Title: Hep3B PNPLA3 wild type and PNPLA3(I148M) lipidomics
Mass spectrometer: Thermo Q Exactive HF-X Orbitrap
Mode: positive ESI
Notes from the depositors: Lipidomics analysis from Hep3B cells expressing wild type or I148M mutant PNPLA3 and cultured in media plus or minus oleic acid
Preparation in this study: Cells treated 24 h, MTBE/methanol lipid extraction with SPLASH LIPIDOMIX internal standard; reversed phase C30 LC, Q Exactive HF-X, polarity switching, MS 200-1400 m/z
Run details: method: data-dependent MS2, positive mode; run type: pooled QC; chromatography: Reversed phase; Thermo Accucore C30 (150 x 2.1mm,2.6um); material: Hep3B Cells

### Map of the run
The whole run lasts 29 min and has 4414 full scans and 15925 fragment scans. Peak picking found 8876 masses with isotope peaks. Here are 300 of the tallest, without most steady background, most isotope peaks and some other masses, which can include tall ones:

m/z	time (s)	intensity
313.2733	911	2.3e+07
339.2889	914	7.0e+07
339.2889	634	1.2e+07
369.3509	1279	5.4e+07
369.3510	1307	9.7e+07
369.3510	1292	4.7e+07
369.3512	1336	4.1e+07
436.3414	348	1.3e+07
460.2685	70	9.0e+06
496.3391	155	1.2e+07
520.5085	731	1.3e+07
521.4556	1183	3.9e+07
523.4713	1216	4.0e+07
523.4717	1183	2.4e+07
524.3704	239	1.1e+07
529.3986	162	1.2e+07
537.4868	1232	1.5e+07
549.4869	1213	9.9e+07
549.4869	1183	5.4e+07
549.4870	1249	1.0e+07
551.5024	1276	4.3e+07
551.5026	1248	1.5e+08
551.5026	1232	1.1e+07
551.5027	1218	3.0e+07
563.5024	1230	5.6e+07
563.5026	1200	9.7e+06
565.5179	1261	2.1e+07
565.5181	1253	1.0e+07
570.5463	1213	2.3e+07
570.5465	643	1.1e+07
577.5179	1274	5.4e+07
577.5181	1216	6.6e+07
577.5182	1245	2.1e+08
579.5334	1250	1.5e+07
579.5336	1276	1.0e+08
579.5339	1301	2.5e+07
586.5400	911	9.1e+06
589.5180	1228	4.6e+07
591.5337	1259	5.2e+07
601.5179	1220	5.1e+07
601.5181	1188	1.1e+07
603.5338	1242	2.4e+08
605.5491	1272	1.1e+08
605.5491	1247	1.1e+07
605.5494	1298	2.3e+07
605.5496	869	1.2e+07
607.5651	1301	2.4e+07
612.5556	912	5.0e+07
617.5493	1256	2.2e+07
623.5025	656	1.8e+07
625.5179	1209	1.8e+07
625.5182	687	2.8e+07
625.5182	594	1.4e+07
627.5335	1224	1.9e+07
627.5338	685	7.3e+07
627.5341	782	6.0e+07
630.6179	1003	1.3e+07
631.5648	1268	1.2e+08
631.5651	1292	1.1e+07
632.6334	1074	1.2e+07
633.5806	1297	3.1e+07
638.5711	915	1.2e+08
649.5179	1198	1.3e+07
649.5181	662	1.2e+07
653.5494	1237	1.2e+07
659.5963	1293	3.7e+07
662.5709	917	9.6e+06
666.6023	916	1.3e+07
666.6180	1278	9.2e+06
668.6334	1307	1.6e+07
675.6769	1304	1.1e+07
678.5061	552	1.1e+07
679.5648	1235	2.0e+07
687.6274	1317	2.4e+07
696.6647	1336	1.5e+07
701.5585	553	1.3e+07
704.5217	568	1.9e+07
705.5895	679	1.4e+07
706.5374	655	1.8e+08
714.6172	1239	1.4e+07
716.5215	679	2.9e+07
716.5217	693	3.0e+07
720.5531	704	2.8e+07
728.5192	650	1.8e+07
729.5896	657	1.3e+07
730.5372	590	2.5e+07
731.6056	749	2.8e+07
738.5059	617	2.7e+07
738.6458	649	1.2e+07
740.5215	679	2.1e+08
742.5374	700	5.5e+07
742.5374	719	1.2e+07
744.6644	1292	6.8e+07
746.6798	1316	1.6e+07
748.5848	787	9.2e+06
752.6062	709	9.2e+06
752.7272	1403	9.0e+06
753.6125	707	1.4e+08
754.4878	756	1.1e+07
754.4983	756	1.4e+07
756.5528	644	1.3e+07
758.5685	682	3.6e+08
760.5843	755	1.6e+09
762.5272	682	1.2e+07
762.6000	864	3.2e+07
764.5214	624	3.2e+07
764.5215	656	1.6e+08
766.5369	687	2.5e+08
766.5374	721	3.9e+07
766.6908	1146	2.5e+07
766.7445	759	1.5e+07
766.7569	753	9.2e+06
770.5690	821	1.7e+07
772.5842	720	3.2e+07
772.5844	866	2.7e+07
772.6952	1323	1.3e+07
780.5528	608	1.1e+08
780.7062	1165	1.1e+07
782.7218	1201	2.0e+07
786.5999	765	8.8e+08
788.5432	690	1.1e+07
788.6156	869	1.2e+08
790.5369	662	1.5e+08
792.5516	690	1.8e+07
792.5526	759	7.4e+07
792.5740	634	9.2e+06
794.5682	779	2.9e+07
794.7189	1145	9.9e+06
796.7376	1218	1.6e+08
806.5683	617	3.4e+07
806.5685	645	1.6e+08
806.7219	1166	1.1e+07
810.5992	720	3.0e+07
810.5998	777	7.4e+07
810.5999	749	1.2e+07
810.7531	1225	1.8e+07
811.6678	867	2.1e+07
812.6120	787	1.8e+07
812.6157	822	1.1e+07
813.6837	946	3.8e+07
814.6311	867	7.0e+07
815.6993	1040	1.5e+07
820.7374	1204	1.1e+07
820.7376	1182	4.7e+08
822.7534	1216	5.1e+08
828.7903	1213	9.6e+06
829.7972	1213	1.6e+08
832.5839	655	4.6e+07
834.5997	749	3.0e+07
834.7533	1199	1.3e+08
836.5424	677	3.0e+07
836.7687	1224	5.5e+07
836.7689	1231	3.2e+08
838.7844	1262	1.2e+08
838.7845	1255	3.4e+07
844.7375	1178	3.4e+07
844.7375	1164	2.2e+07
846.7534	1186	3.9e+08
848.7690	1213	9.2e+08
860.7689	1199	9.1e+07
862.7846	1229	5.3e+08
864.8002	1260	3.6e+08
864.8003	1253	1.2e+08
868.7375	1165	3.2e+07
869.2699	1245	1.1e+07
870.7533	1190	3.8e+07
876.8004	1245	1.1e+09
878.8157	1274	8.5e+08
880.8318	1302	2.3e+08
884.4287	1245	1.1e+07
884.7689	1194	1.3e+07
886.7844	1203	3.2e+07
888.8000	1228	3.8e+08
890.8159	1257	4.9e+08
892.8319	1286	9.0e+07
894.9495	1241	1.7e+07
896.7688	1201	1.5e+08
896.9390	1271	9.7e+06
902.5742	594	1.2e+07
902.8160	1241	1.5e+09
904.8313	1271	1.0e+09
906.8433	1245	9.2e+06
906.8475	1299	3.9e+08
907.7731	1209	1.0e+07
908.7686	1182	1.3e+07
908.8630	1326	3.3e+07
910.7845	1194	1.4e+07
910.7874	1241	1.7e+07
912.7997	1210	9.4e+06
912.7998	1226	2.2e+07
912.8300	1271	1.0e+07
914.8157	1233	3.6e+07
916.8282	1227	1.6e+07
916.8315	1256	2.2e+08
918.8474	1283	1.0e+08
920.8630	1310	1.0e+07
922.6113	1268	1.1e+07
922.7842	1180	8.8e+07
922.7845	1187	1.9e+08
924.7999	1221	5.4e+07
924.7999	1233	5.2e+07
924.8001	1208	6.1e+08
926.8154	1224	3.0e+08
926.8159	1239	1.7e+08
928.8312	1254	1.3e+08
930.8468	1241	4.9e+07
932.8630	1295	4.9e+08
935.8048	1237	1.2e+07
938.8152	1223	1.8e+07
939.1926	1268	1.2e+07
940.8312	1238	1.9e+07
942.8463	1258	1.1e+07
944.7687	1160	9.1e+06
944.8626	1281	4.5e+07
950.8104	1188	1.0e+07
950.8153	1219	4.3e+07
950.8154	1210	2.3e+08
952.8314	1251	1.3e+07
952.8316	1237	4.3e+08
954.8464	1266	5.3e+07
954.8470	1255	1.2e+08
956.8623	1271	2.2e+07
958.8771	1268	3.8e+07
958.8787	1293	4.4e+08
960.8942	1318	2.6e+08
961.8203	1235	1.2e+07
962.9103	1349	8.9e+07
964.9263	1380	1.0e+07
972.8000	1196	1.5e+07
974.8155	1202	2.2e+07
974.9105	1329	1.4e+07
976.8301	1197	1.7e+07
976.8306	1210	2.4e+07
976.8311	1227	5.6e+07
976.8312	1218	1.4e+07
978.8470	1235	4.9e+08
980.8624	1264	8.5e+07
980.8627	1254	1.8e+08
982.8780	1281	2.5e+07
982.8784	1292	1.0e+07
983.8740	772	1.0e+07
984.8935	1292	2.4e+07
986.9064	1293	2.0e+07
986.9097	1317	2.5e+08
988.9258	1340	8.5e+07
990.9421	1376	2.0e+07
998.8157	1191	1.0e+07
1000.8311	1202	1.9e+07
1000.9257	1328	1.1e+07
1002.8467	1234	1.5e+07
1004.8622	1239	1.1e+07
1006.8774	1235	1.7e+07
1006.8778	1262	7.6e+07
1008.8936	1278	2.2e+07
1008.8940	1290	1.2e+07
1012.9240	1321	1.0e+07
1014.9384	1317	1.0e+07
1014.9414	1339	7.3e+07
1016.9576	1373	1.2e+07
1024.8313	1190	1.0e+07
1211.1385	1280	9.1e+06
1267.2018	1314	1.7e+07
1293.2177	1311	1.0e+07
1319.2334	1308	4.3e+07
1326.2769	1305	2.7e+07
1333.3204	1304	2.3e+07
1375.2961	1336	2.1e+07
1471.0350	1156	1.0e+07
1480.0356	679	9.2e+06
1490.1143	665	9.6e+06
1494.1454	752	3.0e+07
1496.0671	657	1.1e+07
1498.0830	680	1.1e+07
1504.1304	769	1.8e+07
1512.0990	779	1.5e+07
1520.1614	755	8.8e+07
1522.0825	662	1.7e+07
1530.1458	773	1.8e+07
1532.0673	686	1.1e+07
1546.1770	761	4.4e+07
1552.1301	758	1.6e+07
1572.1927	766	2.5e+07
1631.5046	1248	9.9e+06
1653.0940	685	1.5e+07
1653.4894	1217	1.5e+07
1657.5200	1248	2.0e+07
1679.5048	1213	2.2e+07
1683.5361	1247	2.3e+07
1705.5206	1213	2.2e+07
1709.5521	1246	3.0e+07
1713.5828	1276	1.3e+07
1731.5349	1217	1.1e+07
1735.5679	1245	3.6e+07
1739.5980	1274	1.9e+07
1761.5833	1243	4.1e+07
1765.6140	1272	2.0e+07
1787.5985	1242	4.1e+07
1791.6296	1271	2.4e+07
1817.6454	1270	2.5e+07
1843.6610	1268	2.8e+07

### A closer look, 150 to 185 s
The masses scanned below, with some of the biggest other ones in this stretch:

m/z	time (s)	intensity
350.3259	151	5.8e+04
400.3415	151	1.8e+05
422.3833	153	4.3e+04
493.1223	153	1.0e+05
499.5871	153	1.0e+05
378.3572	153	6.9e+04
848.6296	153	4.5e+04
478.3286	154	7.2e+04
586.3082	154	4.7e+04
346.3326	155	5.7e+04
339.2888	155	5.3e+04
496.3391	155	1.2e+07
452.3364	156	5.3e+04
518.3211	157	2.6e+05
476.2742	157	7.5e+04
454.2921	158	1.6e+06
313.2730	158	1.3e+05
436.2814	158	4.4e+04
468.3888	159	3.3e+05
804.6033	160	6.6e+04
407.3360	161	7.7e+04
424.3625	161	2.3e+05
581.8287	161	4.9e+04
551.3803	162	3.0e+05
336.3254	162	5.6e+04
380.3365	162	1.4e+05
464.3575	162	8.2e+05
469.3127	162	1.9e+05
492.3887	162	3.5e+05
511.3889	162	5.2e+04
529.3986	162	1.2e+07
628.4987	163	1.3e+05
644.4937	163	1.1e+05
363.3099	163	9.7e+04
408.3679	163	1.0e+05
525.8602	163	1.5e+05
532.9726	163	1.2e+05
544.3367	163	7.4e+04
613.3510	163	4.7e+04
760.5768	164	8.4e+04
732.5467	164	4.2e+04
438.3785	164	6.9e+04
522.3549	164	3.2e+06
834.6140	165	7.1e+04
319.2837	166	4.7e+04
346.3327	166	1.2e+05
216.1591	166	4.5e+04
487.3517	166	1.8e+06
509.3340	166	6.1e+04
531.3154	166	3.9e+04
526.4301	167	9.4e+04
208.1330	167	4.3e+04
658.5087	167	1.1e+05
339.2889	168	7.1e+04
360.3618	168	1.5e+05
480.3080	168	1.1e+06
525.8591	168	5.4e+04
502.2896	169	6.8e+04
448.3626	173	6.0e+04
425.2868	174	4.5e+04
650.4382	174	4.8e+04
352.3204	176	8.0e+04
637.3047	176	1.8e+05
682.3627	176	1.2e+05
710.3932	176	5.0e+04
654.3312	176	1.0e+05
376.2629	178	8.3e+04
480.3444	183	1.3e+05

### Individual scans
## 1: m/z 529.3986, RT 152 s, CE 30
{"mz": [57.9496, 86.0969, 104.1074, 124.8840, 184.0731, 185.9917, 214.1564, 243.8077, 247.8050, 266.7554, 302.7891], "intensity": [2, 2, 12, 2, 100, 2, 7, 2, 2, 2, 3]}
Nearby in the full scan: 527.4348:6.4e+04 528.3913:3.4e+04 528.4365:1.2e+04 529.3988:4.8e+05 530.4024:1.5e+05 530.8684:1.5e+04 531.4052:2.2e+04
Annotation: Candidate ion formulas, none certain: C32H53N2O4+, score 0.56.

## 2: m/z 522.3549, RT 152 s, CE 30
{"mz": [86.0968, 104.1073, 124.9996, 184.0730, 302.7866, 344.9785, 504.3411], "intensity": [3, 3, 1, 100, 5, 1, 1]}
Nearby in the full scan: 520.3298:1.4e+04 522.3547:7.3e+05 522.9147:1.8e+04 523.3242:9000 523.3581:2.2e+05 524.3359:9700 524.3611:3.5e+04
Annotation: Level 3: LPC 18:1 | C26H52NO7P | [M+H]+. The chain is known only by its carbons and double bonds.
Peak formulas, by exact mass:
184.0730 C5H15NO4P+

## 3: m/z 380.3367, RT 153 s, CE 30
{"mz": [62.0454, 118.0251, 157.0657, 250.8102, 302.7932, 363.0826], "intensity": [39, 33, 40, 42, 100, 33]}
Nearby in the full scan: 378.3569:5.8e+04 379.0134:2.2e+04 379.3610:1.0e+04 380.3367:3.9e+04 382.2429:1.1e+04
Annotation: Ion formula probably C20H46NO5+. This scan alone may not settle the call. Some main peaks are unassigned, so the spectrum may be mixed.

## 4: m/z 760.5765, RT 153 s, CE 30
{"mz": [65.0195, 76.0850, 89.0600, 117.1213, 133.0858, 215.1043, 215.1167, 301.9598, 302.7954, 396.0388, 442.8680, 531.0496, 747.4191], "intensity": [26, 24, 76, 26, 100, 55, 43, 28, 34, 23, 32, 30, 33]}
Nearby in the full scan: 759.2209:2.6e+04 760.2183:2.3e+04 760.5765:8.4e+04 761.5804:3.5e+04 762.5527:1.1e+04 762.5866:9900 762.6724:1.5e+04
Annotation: Unassigned.

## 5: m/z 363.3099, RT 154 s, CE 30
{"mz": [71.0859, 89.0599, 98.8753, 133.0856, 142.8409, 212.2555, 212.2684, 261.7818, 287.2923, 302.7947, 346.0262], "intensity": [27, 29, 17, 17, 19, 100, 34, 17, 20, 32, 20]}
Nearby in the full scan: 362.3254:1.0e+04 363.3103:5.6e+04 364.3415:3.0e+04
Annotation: No annotation.

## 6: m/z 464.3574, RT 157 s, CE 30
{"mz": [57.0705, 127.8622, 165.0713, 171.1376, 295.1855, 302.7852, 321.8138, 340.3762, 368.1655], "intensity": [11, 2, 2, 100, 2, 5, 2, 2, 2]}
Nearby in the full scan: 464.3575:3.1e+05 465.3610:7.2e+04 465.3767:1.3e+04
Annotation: Tentatively Tetraethylene glycol di(2-ethylhexanoate), CCCCC(CC)C(=O)OCCOCCOCCOCCOC(=O)C(CC)CCCC or a related isomer (C24H46O7, [M+NH4]+).
Peak formulas, by exact mass:
57.0705 C4H9+
171.1376 C10H19O2+
Ranked candidates for C24H46O7 [M+NH4]+:
Tetraethylene glycol di(2-ethylhexanoate), CCCCC(CC)C(=O)OCCOCCOCCOCCOC(=O)C(CC)CCCC 0.23
CCCCCCCC(=O)OCCOCCOCCOCCOC(=O)C(CC)CCCC 0.03
CC(C)CCCCC(=O)OCCOCCOCCOCCOC(=O)CCCCC(C)C 0.03
not listed 0.71

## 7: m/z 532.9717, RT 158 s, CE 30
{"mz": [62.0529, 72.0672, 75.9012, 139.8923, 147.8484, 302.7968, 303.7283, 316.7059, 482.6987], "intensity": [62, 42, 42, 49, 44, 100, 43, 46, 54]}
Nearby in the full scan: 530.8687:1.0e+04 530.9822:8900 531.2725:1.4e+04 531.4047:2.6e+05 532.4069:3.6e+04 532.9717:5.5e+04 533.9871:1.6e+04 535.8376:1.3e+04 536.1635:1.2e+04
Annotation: Reads as inorganic or metal-containing ion.

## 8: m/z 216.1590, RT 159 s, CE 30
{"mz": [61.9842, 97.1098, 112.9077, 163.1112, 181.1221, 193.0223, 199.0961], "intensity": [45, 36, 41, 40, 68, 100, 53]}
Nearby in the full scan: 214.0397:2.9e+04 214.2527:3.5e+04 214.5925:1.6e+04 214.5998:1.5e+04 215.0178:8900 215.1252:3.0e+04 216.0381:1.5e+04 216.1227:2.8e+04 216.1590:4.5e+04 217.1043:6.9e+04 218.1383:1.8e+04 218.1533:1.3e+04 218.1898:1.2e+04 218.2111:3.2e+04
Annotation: Ion formula probably C11H22NO3+. The call may need more than this one scan.

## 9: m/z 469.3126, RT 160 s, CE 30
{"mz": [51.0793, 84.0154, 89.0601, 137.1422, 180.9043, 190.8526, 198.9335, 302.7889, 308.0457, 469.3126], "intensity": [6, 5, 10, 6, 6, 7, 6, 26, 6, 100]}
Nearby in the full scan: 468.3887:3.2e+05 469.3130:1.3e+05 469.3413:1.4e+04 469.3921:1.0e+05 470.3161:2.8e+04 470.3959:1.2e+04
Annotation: Elutes with scan 6, and the two masses fit one molecule, C24H46O7, as [M+NH4]+ there and [M+Na]+ here. The ion is then C24H46NaO7+.

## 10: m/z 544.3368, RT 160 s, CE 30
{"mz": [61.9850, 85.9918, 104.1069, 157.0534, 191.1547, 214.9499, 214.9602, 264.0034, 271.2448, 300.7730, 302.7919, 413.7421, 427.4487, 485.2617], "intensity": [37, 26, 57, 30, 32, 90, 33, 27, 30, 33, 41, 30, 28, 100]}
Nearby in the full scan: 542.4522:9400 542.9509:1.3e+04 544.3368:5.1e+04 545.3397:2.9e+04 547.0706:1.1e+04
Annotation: Appears at about the same time as scan 2, and the two masses fit one molecule, C26H52NO7P, as [M+H]+ there and [M+Na]+ here. That would make the ion C26H52NNaO7P+.

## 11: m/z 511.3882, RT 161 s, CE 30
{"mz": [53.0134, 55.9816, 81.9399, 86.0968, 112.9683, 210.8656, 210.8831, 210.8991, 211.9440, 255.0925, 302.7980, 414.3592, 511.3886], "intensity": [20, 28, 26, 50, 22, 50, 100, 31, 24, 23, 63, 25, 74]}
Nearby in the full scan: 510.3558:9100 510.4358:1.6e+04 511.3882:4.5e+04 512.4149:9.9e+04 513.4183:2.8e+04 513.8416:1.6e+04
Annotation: No confident match or formula.

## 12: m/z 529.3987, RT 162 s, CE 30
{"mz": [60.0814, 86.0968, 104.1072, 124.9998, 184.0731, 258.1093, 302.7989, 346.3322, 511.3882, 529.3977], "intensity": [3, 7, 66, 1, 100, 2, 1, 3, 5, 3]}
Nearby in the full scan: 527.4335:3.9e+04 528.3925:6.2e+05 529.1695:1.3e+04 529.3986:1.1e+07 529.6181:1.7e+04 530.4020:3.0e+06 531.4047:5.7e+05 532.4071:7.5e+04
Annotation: Candidate ion formulas, none certain: C32H53N2O4+, score 0.89. Top candidate: [M+H]+ of C32H52N2O4. If C32H53N2O4+: fragment formulas: 104.1072 C5H14NO+, 86.0968 C5H12N+.

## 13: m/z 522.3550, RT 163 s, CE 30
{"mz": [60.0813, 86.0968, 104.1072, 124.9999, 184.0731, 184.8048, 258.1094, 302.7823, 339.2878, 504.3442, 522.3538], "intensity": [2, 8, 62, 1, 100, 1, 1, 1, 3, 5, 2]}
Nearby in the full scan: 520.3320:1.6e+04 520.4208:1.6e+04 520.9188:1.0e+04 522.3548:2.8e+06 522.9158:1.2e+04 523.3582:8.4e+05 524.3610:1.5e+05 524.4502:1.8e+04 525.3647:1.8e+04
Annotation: Fragments are those of a lysophosphatidylcholine. Mass fits LPC 18:1, C26H52NO7P, as [M+H]+. Double-bond position and branching are not determined.
Peak formulas, by exact mass:
86.0968 C5H12N+
104.1072 C5H14NO+
184.0731 C5H15NO4P+
522.3538 C26H53NO7P+ (precursor)

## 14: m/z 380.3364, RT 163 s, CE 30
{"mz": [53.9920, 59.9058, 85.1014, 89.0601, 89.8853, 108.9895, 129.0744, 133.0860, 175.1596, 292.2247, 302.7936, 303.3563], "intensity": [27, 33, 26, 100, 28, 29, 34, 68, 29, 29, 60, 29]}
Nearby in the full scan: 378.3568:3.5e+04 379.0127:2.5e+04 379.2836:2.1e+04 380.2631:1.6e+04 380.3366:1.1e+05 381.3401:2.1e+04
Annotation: Tentatively 3,6,9,12-Tetraoxatetracosan-1-ol, CCCCCCCCCCCCOCCOCCOCCOCCO or a related isomer (C20H42O5, [M+NH4]+).

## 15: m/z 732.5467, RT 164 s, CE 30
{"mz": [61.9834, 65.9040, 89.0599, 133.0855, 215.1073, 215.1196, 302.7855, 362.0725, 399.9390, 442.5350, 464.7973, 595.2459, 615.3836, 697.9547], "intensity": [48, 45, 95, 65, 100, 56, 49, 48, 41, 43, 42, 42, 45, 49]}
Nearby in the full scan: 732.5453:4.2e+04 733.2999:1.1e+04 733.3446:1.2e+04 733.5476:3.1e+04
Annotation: Ion formula probably C36H78NO13+. This scan alone may not settle the call. Some main peaks are unassigned, so the spectrum may be mixed.

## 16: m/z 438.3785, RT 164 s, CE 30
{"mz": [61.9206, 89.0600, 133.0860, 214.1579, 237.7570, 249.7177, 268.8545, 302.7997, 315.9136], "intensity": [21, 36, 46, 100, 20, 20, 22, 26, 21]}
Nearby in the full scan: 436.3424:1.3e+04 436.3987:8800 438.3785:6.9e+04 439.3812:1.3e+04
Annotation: No annotation.

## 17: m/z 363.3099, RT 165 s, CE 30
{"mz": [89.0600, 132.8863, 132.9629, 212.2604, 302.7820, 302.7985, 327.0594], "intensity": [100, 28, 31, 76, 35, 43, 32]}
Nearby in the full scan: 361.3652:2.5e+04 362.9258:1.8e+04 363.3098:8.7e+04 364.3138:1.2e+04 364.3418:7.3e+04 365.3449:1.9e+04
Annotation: Ion formula probably C20H43O5+. This ion alone may not settle the call. Some main peaks are unassigned, so the spectrum may be mixed.

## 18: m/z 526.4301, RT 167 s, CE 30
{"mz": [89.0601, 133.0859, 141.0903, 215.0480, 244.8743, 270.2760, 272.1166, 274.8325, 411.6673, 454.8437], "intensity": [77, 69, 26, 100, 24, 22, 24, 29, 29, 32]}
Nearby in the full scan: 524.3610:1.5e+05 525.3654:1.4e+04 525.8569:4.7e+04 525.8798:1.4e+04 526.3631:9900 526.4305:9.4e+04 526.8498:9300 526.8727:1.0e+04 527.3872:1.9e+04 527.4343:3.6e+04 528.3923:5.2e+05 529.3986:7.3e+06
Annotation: Not annotated.

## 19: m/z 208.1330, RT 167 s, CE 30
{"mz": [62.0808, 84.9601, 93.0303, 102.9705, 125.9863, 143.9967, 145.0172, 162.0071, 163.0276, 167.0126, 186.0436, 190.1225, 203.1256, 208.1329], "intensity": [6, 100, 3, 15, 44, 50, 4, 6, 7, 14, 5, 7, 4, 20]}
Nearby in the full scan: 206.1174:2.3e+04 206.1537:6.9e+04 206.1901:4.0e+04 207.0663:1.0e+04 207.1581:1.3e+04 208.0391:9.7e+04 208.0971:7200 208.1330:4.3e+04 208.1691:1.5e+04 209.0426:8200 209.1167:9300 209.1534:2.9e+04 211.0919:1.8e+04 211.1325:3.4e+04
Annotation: Ion formula probably C12H18NO2+. The call may need more than this one scan. Some main peaks are unassigned, so the spectrum may be mixed. The spectrum may be mixed.

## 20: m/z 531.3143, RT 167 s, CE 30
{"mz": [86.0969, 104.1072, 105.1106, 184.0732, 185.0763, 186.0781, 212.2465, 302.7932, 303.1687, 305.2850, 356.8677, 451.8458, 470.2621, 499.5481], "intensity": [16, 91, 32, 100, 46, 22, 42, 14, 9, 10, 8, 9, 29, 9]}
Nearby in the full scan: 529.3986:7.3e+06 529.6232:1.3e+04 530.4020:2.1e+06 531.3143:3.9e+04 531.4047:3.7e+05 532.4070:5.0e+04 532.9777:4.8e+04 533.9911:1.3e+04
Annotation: Unassigned. The spectrum may be mixed.

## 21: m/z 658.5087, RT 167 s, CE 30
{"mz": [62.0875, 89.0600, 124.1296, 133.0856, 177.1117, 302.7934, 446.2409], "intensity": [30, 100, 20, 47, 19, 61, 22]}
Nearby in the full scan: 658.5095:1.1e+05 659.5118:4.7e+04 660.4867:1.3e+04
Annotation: Ion formula probably C33H72NO11+.
Peak formulas, by exact mass:
89.0600 C4H9O2+
133.0856 C6H13O3+
177.1117 C8H17O4+
Ranked candidates for C33H68O11 [M+NH4]+:
C13-Alcohol-10-ethoxylate, CCCCCCCCCCCCCOCCOCCOCCOCCOCCOCCOCCOCCOCCOCCO 0.22
not listed 0.78

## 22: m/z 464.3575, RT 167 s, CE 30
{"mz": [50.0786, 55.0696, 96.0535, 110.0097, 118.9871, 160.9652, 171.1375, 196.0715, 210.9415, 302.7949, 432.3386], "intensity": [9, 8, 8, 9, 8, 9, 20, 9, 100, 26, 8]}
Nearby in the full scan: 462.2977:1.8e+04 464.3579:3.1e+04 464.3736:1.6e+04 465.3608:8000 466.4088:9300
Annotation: Ion formula probably C24H50NO7+. This scan alone may not settle the call. Some main peaks are unassigned, so the spectrum may be mixed.

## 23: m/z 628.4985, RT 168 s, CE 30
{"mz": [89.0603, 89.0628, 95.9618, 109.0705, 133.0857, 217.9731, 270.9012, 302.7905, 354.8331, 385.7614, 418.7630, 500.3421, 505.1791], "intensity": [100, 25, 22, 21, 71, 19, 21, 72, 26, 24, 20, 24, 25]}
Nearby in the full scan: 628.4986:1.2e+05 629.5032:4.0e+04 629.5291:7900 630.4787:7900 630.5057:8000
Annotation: Ion C32H70NO10+, likely [M+NH4]+ of C32H66O10; structure open. Some main peaks are unassigned, so the spectrum may be mixed.

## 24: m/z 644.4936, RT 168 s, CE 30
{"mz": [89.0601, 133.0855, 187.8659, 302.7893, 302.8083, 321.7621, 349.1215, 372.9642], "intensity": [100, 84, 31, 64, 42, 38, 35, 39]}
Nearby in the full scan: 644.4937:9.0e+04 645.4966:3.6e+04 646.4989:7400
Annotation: Ion C32H70NO11+, likely [M+NH4]+ of C32H66O11; structure open.

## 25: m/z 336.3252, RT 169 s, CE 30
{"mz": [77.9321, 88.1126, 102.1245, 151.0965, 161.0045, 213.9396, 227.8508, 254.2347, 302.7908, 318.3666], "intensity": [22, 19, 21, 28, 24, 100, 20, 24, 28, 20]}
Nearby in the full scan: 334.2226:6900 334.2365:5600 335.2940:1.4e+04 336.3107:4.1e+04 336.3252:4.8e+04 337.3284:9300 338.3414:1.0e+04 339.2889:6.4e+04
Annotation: No annotation.

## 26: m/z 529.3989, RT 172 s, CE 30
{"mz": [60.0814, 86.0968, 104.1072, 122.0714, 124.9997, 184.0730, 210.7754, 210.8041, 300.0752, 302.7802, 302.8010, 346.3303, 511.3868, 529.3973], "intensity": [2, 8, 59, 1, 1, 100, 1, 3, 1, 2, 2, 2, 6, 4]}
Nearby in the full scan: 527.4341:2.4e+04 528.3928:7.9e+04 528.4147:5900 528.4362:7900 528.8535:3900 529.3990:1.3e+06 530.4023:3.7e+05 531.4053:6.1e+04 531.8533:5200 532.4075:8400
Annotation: Candidate ion formulas, none certain: C32H53N2O4+, score 0.91. Top candidate: [M+H]+ of C32H52N2O4. If C32H53N2O4+: assigned ions: 104.1072 C5H14NO+, 86.0968 C5H12N+.

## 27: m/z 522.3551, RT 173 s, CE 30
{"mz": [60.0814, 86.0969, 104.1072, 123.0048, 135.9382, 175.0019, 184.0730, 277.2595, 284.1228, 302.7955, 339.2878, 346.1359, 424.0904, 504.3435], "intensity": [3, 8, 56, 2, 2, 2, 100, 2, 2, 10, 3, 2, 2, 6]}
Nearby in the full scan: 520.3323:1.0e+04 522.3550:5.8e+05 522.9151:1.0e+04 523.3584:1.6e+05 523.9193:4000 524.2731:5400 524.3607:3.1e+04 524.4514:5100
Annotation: lysophosphatidylcholine; LPC 18:1; C26H52NO7P; [M+H]+. Double-bond position and branching are not determined.
Peak formulas, by exact mass:
86.0969 C5H12N+
104.1072 C5H14NO+
184.0730 C5H15NO4P+

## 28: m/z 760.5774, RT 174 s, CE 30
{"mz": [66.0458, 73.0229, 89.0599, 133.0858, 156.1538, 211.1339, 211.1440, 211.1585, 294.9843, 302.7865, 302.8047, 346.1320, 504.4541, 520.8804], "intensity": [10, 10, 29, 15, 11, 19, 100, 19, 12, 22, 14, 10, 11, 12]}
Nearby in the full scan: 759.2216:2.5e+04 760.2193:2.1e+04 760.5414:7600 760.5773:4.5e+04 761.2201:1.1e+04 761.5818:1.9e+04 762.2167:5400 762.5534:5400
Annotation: Unknown.

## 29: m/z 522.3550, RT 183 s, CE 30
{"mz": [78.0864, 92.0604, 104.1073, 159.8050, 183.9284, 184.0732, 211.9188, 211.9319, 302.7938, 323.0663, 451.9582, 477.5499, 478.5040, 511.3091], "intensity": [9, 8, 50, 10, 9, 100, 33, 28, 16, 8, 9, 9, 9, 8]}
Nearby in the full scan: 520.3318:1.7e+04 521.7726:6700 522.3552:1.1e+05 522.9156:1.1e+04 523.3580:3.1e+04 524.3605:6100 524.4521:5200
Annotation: [M+H]+ of LPC 18:1, C26H52NO7P (rule-based lipid annotation).
Peak formulas, by exact mass:
104.1073 C5H14NO+
184.0732 C5H15NO4P+

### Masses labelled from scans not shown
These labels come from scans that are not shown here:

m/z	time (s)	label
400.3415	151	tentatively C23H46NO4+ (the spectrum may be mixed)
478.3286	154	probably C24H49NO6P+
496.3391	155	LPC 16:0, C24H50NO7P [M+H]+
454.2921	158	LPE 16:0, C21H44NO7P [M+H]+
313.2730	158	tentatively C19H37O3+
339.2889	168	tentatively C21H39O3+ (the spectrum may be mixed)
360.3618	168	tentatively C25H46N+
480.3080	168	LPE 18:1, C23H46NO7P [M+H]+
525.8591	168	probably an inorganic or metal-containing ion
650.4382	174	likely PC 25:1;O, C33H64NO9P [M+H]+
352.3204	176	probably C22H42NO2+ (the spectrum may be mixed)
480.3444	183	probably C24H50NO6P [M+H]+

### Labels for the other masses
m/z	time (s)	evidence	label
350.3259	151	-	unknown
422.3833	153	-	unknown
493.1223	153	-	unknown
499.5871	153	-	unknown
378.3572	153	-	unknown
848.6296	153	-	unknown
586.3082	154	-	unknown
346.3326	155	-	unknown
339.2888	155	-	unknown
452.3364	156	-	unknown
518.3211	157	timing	probably [M+Na]+ of the molecule that gives 496.3391 (LPC 16:0)
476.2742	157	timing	probably [M+Na]+ of the molecule that gives 454.2921 (LPE 16:0)
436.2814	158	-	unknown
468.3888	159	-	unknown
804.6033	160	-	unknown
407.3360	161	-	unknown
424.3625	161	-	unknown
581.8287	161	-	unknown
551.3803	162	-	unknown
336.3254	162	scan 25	unknown
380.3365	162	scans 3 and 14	tentatively 3,6,9,12-Tetraoxatetracosan-1-ol or an isomer, C20H42O5 [M+NH4]+, usually a lab contaminant
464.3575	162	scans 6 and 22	tentatively Tetraethylene glycol di(2-ethylhexanoate) or an isomer, C24H46O7 [M+NH4]+, usually a lab contaminant
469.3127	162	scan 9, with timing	probably [M+Na]+ of the molecule that gives 464.3575 (tentatively Tetraethylene glycol di(2-ethylhexanoate) or an isomer), usually a lab contaminant
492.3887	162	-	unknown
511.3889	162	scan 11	unknown
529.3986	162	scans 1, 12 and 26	unknown
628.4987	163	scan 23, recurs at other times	probably C32H66O10 [M+NH4]+ (the spectrum may be mixed) (perhaps background, or a peak's tail)
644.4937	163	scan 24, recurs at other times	probably C32H66O11 [M+NH4]+ (perhaps background, or a peak's tail)
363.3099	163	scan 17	tentatively C20H43O5+ (the spectrum may be mixed)
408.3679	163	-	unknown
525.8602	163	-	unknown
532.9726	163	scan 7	probably an inorganic or metal-containing ion
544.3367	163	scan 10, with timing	probably [M+Na]+ of the molecule that gives 522.3549 (LPC 18:1)
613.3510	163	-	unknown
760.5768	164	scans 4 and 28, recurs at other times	unknown (perhaps background, or a peak's tail)
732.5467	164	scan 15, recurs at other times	tentatively C36H78NO13+ (the spectrum may be mixed) (perhaps background, or a peak's tail)
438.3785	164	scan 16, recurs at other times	unknown (perhaps background, or a peak's tail)
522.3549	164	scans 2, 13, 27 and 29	LPC 18:1, C26H52NO7P [M+H]+
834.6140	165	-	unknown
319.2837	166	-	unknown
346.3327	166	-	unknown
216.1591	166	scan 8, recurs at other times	tentatively C11H22NO3+ (perhaps background, or a peak's tail)
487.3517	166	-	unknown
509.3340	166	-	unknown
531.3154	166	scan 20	unknown
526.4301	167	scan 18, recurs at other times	unknown (perhaps background, or a peak's tail)
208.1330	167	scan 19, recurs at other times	tentatively C12H18NO2+ (the spectrum may be mixed) (perhaps background, or a peak's tail)
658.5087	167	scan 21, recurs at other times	tentatively C33H72NO11+ (perhaps background, or a peak's tail)
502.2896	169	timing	probably [M+Na]+ of the molecule that gives 480.3080 (LPE 18:1)
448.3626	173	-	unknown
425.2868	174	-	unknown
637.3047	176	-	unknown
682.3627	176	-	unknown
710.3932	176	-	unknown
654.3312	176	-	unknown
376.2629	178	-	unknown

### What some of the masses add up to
- At 155 s, 2 masses probably come from one molecule, LPC 16:0 (C24H50NO7P): 496.3391 [M+H]+ and 518.3211 [M+Na]+.
- At 158 s, 2 masses probably come from one molecule, LPE 16:0 (C21H44NO7P): 454.2921 [M+H]+ and 476.2742 [M+Na]+.
- At 162 s, 2 masses probably come from one molecule, tentatively Tetraethylene glycol di(2-ethylhexanoate) or an isomer (C24H46O7), usually a lab contaminant: 464.3575 [M+NH4]+ and 469.3127 [M+Na]+.
- At 164 s, 2 masses probably come from one molecule, LPC 18:1 (C26H52NO7P): 522.3549 [M+H]+ and 544.3367 [M+Na]+.
- At 168 s, 2 masses probably come from one molecule, LPE 18:1 (C23H46NO7P): 480.3080 [M+H]+ and 502.2896 [M+Na]+.